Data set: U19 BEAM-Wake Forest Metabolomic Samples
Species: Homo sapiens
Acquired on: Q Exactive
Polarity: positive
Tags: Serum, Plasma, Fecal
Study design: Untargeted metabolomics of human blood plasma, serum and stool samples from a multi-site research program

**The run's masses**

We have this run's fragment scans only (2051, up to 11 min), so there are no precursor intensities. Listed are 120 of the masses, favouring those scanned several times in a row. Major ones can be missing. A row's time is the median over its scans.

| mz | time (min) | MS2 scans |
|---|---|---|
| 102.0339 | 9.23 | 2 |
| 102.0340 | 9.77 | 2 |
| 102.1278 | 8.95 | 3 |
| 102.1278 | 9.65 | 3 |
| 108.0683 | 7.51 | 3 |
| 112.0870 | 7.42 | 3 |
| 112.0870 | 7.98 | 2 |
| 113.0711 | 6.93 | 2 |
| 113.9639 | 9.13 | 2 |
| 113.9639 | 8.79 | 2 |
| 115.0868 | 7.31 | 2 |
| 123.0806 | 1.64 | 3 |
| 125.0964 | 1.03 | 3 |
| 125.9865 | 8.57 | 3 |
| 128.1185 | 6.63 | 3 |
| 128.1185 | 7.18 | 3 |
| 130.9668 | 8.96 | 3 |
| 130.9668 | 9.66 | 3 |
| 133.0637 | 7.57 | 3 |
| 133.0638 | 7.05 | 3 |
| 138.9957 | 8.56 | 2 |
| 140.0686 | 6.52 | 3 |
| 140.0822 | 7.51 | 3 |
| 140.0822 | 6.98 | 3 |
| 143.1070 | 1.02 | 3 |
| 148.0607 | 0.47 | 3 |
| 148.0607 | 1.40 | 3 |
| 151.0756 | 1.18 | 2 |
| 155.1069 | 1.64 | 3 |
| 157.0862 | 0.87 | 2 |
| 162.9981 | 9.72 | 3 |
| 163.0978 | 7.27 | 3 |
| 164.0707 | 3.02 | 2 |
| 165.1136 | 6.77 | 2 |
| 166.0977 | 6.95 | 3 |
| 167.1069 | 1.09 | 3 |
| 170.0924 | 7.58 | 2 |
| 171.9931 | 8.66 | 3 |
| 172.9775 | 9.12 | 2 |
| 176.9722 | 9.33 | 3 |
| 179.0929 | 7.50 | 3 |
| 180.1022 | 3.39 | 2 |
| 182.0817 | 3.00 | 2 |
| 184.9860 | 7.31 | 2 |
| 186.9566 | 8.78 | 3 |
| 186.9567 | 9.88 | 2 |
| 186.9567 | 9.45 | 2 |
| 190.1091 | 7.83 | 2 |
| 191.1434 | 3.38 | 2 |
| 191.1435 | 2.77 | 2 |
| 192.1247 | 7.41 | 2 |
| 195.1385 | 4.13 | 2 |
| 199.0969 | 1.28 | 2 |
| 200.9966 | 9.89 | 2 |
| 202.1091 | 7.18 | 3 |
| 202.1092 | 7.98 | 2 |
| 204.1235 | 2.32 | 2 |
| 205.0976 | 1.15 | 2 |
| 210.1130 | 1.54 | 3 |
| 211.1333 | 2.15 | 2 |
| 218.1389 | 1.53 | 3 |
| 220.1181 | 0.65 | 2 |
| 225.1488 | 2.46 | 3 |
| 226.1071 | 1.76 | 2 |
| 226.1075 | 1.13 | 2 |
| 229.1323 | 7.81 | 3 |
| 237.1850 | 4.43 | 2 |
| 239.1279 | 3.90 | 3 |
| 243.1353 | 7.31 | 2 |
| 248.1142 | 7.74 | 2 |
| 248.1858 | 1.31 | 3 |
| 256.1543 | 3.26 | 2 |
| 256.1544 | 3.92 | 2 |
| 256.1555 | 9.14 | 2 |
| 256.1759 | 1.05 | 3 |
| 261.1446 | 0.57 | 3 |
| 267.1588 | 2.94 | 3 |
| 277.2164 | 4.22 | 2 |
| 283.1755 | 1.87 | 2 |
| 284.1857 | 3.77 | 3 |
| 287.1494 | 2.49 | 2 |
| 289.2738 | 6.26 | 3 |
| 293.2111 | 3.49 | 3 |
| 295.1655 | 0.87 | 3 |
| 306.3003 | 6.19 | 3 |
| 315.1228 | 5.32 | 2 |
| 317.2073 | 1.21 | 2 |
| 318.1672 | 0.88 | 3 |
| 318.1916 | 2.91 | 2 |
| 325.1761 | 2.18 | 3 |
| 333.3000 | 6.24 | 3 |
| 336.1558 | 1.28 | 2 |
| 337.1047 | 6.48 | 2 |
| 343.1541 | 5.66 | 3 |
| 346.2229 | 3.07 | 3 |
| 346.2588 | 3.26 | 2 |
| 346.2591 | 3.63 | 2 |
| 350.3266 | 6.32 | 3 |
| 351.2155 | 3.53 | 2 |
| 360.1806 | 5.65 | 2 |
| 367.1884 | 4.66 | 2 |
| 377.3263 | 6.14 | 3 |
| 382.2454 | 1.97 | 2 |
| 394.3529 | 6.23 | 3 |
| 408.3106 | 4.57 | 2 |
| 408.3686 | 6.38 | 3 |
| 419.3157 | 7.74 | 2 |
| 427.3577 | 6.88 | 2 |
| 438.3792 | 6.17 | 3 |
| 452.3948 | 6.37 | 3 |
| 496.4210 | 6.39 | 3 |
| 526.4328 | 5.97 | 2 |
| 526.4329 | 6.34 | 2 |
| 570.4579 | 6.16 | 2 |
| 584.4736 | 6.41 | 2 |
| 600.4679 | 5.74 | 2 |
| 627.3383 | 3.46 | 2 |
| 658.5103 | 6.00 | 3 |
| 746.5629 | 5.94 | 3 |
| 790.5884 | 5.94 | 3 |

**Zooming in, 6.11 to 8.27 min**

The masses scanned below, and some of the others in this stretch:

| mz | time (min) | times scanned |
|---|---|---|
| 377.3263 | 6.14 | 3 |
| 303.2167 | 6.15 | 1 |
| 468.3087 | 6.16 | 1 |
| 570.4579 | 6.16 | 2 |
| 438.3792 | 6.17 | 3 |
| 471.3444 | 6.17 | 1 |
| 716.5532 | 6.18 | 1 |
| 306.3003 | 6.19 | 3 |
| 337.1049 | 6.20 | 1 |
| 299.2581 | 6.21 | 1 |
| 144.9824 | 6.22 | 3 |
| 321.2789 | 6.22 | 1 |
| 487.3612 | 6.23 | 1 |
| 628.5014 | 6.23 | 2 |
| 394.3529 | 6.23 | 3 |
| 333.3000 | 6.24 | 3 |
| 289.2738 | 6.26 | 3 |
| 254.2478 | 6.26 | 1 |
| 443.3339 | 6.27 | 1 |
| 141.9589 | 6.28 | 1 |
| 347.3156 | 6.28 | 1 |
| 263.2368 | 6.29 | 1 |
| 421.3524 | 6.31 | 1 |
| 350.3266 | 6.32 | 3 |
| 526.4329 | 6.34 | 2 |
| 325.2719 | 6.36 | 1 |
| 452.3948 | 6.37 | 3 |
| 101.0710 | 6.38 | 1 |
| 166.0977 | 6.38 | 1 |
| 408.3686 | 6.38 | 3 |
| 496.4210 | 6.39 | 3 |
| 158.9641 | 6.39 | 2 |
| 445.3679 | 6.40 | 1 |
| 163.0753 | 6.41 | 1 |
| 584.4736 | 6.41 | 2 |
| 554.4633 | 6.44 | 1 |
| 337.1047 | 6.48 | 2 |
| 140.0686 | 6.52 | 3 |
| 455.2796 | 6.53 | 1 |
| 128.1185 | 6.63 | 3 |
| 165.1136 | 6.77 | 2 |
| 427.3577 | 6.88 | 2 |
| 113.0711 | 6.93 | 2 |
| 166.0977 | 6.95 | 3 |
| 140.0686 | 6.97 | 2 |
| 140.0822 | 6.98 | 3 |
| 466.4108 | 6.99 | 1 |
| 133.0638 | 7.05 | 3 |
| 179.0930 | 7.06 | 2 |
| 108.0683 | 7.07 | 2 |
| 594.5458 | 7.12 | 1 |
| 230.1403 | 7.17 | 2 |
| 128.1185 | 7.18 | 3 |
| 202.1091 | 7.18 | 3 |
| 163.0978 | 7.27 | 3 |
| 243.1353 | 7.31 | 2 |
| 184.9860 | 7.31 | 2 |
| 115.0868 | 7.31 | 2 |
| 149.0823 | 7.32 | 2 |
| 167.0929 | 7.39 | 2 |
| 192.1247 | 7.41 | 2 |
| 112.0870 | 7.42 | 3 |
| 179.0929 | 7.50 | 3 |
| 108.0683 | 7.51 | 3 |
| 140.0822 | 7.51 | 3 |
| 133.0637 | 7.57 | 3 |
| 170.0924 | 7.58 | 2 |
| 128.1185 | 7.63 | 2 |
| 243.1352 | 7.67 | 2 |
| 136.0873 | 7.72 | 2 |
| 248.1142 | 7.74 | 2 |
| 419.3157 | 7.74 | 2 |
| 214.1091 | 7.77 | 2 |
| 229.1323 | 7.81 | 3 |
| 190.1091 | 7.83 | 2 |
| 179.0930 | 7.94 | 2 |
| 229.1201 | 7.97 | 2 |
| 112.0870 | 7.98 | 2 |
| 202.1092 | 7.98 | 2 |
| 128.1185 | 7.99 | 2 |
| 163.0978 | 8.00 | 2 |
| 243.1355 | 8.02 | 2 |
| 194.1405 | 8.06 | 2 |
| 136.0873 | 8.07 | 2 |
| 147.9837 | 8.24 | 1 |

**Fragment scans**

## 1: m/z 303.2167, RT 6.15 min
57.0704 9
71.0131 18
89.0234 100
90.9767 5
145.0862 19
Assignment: [M+H]+ of C16H30O5; best candidate, uncertain: dibutyl 2-butoxybutanedioate, CCCCOC(=O)CC(OCCCC)C(=O)OCCCC.
Chance of each structure for C16H30O5 [M+H]+:
dibutyl 2-butoxybutanedioate, CCCCOC(=O)CC(OCCCC)C(=O)OCCCC (0.60)
bis(2-methylpropyl) 2-(2-methylpropoxy)butanedioate, CC(C)COC(=O)CC(OCC(C)C)C(=O)OCC(C)C (0.09)
something else (0.31)
Peak formulas, by exact mass:
57.0704 C4H9+
71.0131 C3H3O2+
89.0234 C3H5O3+
145.0862 C7H13O3+

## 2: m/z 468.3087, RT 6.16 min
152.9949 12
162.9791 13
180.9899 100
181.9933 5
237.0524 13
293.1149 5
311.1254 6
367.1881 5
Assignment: Likely formula C22H43O7P ([M+NH4]+, ion C22H47NO7P+).
Peak formulas, by exact mass:
152.9949 C3H6O5P+
162.9791 C4H4O5P+
180.9899 C4H6O6P+
237.0524 C8H14O6P+
311.1254 C12H24O7P+
367.1881 C16H32O7P+

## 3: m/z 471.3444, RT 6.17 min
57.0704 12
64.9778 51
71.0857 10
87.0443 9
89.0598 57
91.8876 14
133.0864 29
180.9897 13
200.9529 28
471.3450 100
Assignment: Tentative composition C28H48NaO4+. This ion alone may not settle the call.
Peak formulas, by exact mass:
57.0704 C4H9+
71.0857 C5H11+
87.0443 C4H7O2+
471.3450 C28H48NaO4+ precursor

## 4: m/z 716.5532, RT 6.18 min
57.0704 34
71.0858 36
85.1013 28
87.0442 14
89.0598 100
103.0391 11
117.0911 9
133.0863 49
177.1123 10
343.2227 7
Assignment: [M+NH4]+ of C36H74O12; a weak lead is CCCCCCCCCCCCCCOCCOCCOCCOCCOCCOCCOCCOCCOCCOCCOCCO or something close to it.
Peak formulas, by exact mass:
57.0704 C4H9+
71.0858 C5H11+
85.1013 C6H13+
87.0442 C4H7O2+
89.0598 C4H9O2+
103.0391 C4H7O3+
117.0911 C6H13O2+
133.0863 C6H13O3+
177.1123 C8H17O4+

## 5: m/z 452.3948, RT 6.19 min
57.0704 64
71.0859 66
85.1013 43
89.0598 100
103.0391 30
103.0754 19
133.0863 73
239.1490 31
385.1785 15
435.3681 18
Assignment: [M+NH4]+ of C24H50O6; a weak lead is CCCCCCCCCCCCCCOCCOCCOCCOCCOCCO or something close to it.
Peak formulas, by exact mass:
57.0704 C4H9+
71.0859 C5H11+
85.1013 C6H13+
103.0391 C4H7O3+
103.0754 C5H11O2+
239.1490 C10H23O6+
435.3681 C24H51O6+ loss of NH3

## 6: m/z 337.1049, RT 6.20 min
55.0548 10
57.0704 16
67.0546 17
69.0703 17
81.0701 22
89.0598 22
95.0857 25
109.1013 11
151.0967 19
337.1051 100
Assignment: Tentative composition C18H18NaO5+.
Peak formulas, by exact mass:
55.0548 C4H7+
57.0704 C4H9+
67.0546 C5H7+
69.0703 C5H9+
81.0701 C6H9+
95.0857 C7H11+
109.1013 C8H13+
337.1051 C18H18NaO5+ precursor

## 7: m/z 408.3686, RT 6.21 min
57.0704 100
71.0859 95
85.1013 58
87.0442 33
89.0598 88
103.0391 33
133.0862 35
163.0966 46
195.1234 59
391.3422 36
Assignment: [M+NH4]+ of C22H46O5; a weak lead is 2-[2-[2-(2-tetradecoxyethoxy)ethoxy]ethoxy]ethanol, CCCCCCCCCCCCCCOCCOCCOCCOCCO or something close to it.
Chance of each structure for C22H46O5 [M+NH4]+:
2-[2-[2-(2-tetradecoxyethoxy)ethoxy]ethoxy]ethanol, CCCCCCCCCCCCCCOCCOCCOCCOCCO (0.20)
something else (0.80)
Peak formulas, by exact mass:
57.0704 C4H9+
71.0859 C5H11+
85.1013 C6H13+
87.0442 C4H7O2+
103.0391 C4H7O3+
163.0966 C7H15O4+
195.1234 C8H19O5+
391.3422 C22H47O5+ loss of NH3

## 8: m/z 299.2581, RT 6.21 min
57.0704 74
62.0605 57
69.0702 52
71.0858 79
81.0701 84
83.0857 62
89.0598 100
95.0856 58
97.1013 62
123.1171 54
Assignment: Likely formula C18H34O3 ([M+H]+, ion C18H35O3+).
Chance of each structure for C18H34O3 [M+H]+:
FA 18:1+1O, CCCCCCCCC1OC1CCCCCCCC(=O)O (0.06)
10-Oxooctadecanoic acid, CCCCCCCCC(=O)CCCCCCCCC(=O)O (0.04)
something else (0.90)
Peak formulas, by exact mass:
57.0704 C4H9+
69.0702 C5H9+
71.0858 C5H11+
81.0701 C6H9+
83.0857 C6H11+
95.0856 C7H11+
97.1013 C7H13+
123.1171 C9H15+

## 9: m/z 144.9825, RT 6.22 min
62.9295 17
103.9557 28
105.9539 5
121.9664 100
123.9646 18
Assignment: Likely inorganic or metal-containing ion.

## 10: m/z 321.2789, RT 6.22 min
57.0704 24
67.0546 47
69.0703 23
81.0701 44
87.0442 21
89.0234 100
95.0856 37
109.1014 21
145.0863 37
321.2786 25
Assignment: Ion formula C21H37O2+; adduct and structure open.
Peak formulas, by exact mass:
57.0704 C4H9+
67.0546 C5H7+
69.0703 C5H9+
81.0701 C6H9+
87.0442 C4H7O2+
95.0856 C7H11+
109.1014 C8H13+
321.2786 C21H37O2+ precursor

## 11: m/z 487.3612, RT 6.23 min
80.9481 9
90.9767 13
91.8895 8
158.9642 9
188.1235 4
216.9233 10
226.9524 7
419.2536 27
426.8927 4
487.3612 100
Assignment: Tentative composition C25H52NaO7+. This ion alone may not settle the call.

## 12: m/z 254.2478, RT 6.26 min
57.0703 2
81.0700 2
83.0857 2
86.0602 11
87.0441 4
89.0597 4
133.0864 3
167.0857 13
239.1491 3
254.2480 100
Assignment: Tentative composition C16H32NO+. This spectrum alone may not be enough to confirm it.

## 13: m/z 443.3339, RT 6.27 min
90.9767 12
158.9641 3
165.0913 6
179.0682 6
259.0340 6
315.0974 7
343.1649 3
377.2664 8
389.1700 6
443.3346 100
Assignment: Ion formula C23H48NaO6+; adduct and structure open. This ion alone may not settle the call.

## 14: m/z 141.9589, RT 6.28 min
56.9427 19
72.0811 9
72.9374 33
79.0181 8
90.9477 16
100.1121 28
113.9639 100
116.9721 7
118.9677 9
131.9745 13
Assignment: Likely inorganic or metal-containing ion.

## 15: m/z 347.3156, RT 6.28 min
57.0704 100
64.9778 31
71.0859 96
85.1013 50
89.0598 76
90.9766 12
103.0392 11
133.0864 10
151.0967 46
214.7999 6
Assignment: [M+H]+ of C20H42O4; a weak lead is 2-[2-(2-tetradecoxyethoxy)ethoxy]ethanol, CCCCCCCCCCCCCCOCCOCCOCCO or something close to it.
Peak formulas, by exact mass:
57.0704 C4H9+
71.0859 C5H11+
85.1013 C6H13+
103.0392 C4H7O3+
151.0967 C6H15O4+

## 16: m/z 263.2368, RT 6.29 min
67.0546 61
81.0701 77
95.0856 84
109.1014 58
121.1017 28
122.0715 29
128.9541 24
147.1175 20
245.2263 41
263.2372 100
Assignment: Ion formula C18H31O+; adduct and structure open.
Peak formulas, by exact mass:
67.0546 C5H7+
81.0701 C6H9+
95.0856 C7H11+
109.1014 C8H13+
121.1017 C9H13+
147.1175 C11H15+
245.2263 C18H29+ loss of H2O
263.2372 C18H31O+ precursor

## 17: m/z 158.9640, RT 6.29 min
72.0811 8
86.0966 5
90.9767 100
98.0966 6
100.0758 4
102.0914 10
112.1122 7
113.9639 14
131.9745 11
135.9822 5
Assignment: Likely salt cluster ion. A better scan would help confirm this.

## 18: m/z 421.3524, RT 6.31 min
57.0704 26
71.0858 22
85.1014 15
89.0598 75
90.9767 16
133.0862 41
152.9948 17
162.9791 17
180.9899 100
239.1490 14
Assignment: Likely formula C23H48O6 ([M+H]+, ion C23H49O6+). Class: Organooxygen compounds.
Peak formulas, by exact mass:
57.0704 C4H9+
71.0858 C5H11+
85.1014 C6H13+
239.1490 C10H23O6+

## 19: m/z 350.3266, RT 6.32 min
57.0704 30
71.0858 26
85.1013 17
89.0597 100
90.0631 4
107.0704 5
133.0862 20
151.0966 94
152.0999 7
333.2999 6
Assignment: [M+NH4]+ of C19H40O4; a weak lead is 2-[2-(2-tridecoxyethoxy)ethoxy]ethanol, CCCCCCCCCCCCCOCCOCCOCCO or something close to it.
Peak formulas, by exact mass:
57.0704 C4H9+
71.0858 C5H11+
85.1013 C6H13+
107.0704 C4H11O3+
151.0966 C6H15O4+
333.2999 C19H41O4+ loss of NH3

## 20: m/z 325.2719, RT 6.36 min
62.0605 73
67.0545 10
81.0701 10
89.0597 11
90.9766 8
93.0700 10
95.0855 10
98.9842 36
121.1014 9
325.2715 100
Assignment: Low-mass fragments fit 121.1014 C9H13+, 95.0855 C7H11+, 93.0700 C7H9+, 89.0597 C4H9O2+, 81.0701 C6H9+, 67.0545 C5H7+, 62.0605 C2H8NO+.

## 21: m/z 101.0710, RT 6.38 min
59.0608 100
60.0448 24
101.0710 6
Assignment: Likely formula C4H8N2O ([M+H]+, ion C4H9N2O+).
Chance of each structure for C4H8N2O [M+H]+:
N-(1-aminoethenyl)acetamide, C=C(N)NC(C)=O (0.19)
N-(methyliminomethyl)acetamide, CN=CNC(C)=O (0.07)
something else (0.74)
Peak formulas, by exact mass:
59.0608 C2H7N2+ loss of C2H2O
60.0448 C2H6NO+ loss of C2H3N
101.0710 C4H9N2O+ precursor

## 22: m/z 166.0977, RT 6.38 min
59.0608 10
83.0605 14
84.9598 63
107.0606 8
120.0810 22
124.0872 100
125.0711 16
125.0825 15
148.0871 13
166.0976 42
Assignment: Likely formula C8H11N3O ([M+H]+, ion C8H12N3O+).
Chance of each structure for C8H11N3O [M+H]+:
N-(2,4-diaminophenyl)acetamide, CC(=O)Nc1ccc(N)cc1N (0.08)
CC(=O)Nc1cnc(C)nc1C (in silico) (0.05)
N-(2,5-dimethylpyrimidin-4-yl)acetamide, CC(=O)Nc1nc(C)ncc1C (in silico) (0.03)
something else (0.84)
Peak formulas, by exact mass:
59.0608 C2H7N2+
83.0605 C4H7N2+ loss of C4H5NO
107.0606 C6H7N2+ loss of C2H5NO
124.0872 C6H10N3+ loss of C2H2O
125.0711 C6H9N2O+ loss of C2H3N
148.0871 C8H10N3+ loss of H2O
166.0976 C8H12N3O+ precursor

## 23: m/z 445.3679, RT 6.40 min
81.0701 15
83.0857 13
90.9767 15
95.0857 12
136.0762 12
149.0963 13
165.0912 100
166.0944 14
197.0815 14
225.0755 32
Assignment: Likely formula C29H48O3 ([M+H]+, ion C29H49O3+). A better scan would help confirm this.
Peak formulas, by exact mass:
81.0701 C6H9+
83.0857 C6H11+
95.0857 C7H11+
149.0963 C10H13O+
165.0912 C10H13O2+

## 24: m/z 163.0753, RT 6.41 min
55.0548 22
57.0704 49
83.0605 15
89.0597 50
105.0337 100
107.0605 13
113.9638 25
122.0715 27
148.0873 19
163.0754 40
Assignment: Likely formula C10H10O2 ([M+H]+, ion C10H11O2+).

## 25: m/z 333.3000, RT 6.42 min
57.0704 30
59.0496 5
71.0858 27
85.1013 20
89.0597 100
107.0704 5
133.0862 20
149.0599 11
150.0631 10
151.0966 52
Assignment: Comes out with scan 19, and the two masses fit one molecule, C19H40O4, as [M+NH4]+ there and [M+H]+ here. [M+H]+ of C19H40O4; a weak lead is 2-[2-(2-tridecoxyethoxy)ethoxy]ethanol, CCCCCCCCCCCCCOCCOCCOCCO or something close to it.
Peak formulas, by exact mass:
57.0704 C4H9+
59.0496 C3H7O+
71.0858 C5H11+
85.1013 C6H13+
107.0704 C4H11O3+
151.0966 C6H15O4+

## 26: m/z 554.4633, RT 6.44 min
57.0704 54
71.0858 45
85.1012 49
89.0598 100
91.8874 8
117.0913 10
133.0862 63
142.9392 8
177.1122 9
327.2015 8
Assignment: [M+NH4]+ of C29H60O8; a weak lead is CCCCCCCCCCCCCCCOCCOCCOCCOCCOCCOCCOCCO or something close to it.
Peak formulas, by exact mass:
57.0704 C4H9+
71.0858 C5H11+
85.1012 C6H13+
117.0913 C6H13O2+
327.2015 C14H31O8+

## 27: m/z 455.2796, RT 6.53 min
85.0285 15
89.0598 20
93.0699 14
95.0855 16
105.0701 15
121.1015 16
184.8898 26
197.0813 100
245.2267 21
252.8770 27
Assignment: Tentative composition C28H39O5+.
Peak formulas, by exact mass:
85.0285 C4H5O2+
93.0699 C7H9+
95.0855 C7H11+
105.0701 C8H9+
121.1015 C9H13+
197.0813 C10H13O4+
245.2267 C18H29+

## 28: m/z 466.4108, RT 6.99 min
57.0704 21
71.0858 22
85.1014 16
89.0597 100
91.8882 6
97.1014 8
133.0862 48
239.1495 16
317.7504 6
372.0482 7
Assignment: [M+NH4]+ of C25H52O6; a weak lead is CCCCCCCCCCCCCCCOCCOCCOCCOCCOCCO or something close to it.
Peak formulas, by exact mass:
57.0704 C4H9+
71.0858 C5H11+
85.1014 C6H13+
97.1014 C7H13+
239.1495 C10H23O6+

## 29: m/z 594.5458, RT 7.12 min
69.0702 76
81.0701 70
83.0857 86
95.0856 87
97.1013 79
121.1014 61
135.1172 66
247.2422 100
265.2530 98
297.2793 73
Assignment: [M+NH4]+ of C37H68O4; a weak lead is CCCCCC=CCC=CCCCCCCCC(=O)OC(C)COC(=O)CCCCCCCCCCCCCCC or something close to it.
Peak formulas, by exact mass:
69.0702 C5H9+
81.0701 C6H9+
83.0857 C6H11+
95.0856 C7H11+
97.1013 C7H13+
121.1014 C9H13+
135.1172 C10H15+
247.2422 C18H31+
265.2530 C18H33O+
297.2793 C19H37O2+

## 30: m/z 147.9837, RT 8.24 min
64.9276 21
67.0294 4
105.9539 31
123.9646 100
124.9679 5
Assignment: Likely inorganic or metal-containing ion.

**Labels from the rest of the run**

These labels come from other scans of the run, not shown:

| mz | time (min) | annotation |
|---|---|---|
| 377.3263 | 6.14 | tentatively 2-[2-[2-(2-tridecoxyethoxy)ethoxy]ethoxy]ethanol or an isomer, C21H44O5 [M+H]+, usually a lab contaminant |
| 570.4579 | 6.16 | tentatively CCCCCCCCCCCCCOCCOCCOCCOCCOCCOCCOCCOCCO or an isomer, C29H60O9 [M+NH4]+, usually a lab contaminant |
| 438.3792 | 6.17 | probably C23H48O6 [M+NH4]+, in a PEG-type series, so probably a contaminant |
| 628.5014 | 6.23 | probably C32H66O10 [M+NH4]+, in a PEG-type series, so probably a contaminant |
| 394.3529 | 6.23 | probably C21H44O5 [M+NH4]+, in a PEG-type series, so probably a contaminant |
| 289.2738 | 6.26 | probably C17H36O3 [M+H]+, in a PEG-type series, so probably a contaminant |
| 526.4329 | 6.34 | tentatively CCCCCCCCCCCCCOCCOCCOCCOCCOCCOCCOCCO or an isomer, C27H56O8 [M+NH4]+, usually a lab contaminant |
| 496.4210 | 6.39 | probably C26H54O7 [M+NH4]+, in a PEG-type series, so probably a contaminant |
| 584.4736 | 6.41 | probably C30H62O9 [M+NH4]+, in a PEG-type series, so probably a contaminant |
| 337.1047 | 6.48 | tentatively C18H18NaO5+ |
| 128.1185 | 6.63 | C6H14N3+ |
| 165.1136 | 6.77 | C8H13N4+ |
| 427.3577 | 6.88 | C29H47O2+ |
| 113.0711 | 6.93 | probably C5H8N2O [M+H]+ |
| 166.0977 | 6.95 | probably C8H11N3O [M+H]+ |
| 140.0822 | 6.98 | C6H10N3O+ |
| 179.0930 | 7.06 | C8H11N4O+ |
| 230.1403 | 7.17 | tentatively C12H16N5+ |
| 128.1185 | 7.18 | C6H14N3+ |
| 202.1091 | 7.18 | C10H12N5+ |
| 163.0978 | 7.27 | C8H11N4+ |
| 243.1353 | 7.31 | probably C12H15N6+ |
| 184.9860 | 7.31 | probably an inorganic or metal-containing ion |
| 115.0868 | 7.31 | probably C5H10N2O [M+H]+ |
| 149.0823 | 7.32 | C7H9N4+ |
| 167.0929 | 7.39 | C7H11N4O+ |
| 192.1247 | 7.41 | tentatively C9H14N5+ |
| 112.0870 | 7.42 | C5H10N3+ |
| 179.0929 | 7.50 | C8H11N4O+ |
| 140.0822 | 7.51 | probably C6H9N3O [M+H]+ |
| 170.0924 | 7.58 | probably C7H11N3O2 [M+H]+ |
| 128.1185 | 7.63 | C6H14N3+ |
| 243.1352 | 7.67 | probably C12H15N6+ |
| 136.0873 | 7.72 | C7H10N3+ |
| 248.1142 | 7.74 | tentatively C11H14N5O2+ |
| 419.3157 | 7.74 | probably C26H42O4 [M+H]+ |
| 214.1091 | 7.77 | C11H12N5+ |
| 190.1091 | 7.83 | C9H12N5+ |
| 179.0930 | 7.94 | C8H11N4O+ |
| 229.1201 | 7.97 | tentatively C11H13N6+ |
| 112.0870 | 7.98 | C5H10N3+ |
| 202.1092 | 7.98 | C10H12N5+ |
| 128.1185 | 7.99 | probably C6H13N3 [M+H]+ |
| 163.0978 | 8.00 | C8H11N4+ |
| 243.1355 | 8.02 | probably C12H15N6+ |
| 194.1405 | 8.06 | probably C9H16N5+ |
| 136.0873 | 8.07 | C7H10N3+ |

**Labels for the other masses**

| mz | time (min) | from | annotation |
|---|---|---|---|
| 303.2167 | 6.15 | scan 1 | tentatively dibutyl 2-butoxybutanedioate, C16H30O5 [M+H]+, usually a lab contaminant |
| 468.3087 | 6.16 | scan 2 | probably C22H43O7P [M+NH4]+ |
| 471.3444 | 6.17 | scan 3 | tentatively C28H48NaO4+ |
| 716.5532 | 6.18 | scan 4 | tentatively CCCCCCCCCCCCCCOCCOCCOCCOCCOCCOCCOCCOCCOCCOCCOCCO or an isomer, C36H74O12 [M+NH4]+, usually a lab contaminant |
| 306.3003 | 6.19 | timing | probably [M+NH4]+ of the molecule that gives 289.2738 (C17H36O3), in a PEG-type series, so probably a contaminant |
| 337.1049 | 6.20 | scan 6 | tentatively C18H18NaO5+ |
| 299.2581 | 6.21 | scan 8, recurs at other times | probably C18H34O3 [M+H]+ (perhaps background, or a peak's tail) |
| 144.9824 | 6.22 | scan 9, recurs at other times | probably an inorganic or metal-containing ion (perhaps background, or a peak's tail) |
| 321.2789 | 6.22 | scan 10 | C21H37O2+ |
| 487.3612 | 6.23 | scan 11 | tentatively C25H52NaO7+ |
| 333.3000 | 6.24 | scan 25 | tentatively 2-[2-(2-tridecoxyethoxy)ethoxy]ethanol or an isomer, C19H40O4 [M+H]+, usually a lab contaminant |
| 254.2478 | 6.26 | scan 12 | tentatively C16H32NO+ |
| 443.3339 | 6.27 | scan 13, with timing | probably [M+Na]+ of the molecule that gives 421.3524 (C23H48O6), in a PEG-type series, so probably a contaminant |
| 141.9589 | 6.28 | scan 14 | probably an inorganic or metal-containing ion |
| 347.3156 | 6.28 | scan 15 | tentatively 2-[2-(2-tetradecoxyethoxy)ethoxy]ethanol or an isomer, C20H42O4 [M+H]+, usually a lab contaminant |
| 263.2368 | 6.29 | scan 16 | C18H31O+ |
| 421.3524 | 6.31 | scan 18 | probably C23H48O6 [M+H]+, in a PEG-type series, so probably a contaminant |
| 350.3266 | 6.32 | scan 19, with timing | probably [M+NH4]+ of the molecule that gives 333.3000 (tentatively 2-[2-(2-tridecoxyethoxy)ethoxy]ethanol or an isomer), usually a lab contaminant |
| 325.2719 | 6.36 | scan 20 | unassigned |
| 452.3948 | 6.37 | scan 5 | tentatively CCCCCCCCCCCCCCOCCOCCOCCOCCOCCO or an isomer, C24H50O6 [M+NH4]+, usually a lab contaminant |
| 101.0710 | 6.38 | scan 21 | probably C4H8N2O [M+H]+ |
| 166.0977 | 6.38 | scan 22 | probably C8H11N3O [M+H]+ |
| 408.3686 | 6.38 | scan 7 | tentatively 2-[2-[2-(2-tetradecoxyethoxy)ethoxy]ethoxy]ethanol or an isomer, C22H46O5 [M+NH4]+, usually a lab contaminant |
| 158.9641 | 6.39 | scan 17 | probably a salt cluster ion |
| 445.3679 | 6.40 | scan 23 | probably C29H48O3 [M+H]+ |
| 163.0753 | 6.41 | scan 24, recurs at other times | probably C10H10O2 [M+H]+ (perhaps background, or a peak's tail) |
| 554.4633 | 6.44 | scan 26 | tentatively CCCCCCCCCCCCCCCOCCOCCOCCOCCOCCOCCOCCO or an isomer, C29H60O8 [M+NH4]+, usually a lab contaminant |
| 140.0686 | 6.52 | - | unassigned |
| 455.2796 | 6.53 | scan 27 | tentatively C28H39O5+ |
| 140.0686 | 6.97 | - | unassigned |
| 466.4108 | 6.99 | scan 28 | tentatively CCCCCCCCCCCCCCCOCCOCCOCCOCCOCCO or an isomer, C25H52O6 [M+NH4]+, usually a lab contaminant |
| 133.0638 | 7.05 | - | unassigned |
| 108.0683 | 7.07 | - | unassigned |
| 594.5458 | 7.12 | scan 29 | tentatively CCCCCC=CCC=CCCCCCCCC(=O)OC(C)COC(=O)CCCCCCCCCCCCCCC or an isomer, C37H68O4 [M+NH4]+ |
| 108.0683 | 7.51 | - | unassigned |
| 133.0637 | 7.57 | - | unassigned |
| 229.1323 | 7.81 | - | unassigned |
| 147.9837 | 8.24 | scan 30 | probably an inorganic or metal-containing ion |

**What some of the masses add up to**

- At 6.24 min, 2 masses probably come from one molecule, tentatively 2-[2-(2-tridecoxyethoxy)ethoxy]ethanol or an isomer (C19H40O4), usually a lab contaminant: 333.3000 [M+H]+ and 350.3266 [M+NH4]+.
- At 6.26 min, 2 masses probably come from one molecule, C17H36O3, in a PEG-type series, so probably a contaminant: 289.2738 [M+H]+ and 306.3003 [M+NH4]+.
- At 6.31 min, 2 masses probably come from one molecule, C23H48O6, in a PEG-type series, so probably a contaminant: 421.3524 [M+H]+ and 443.3339 [M+Na]+.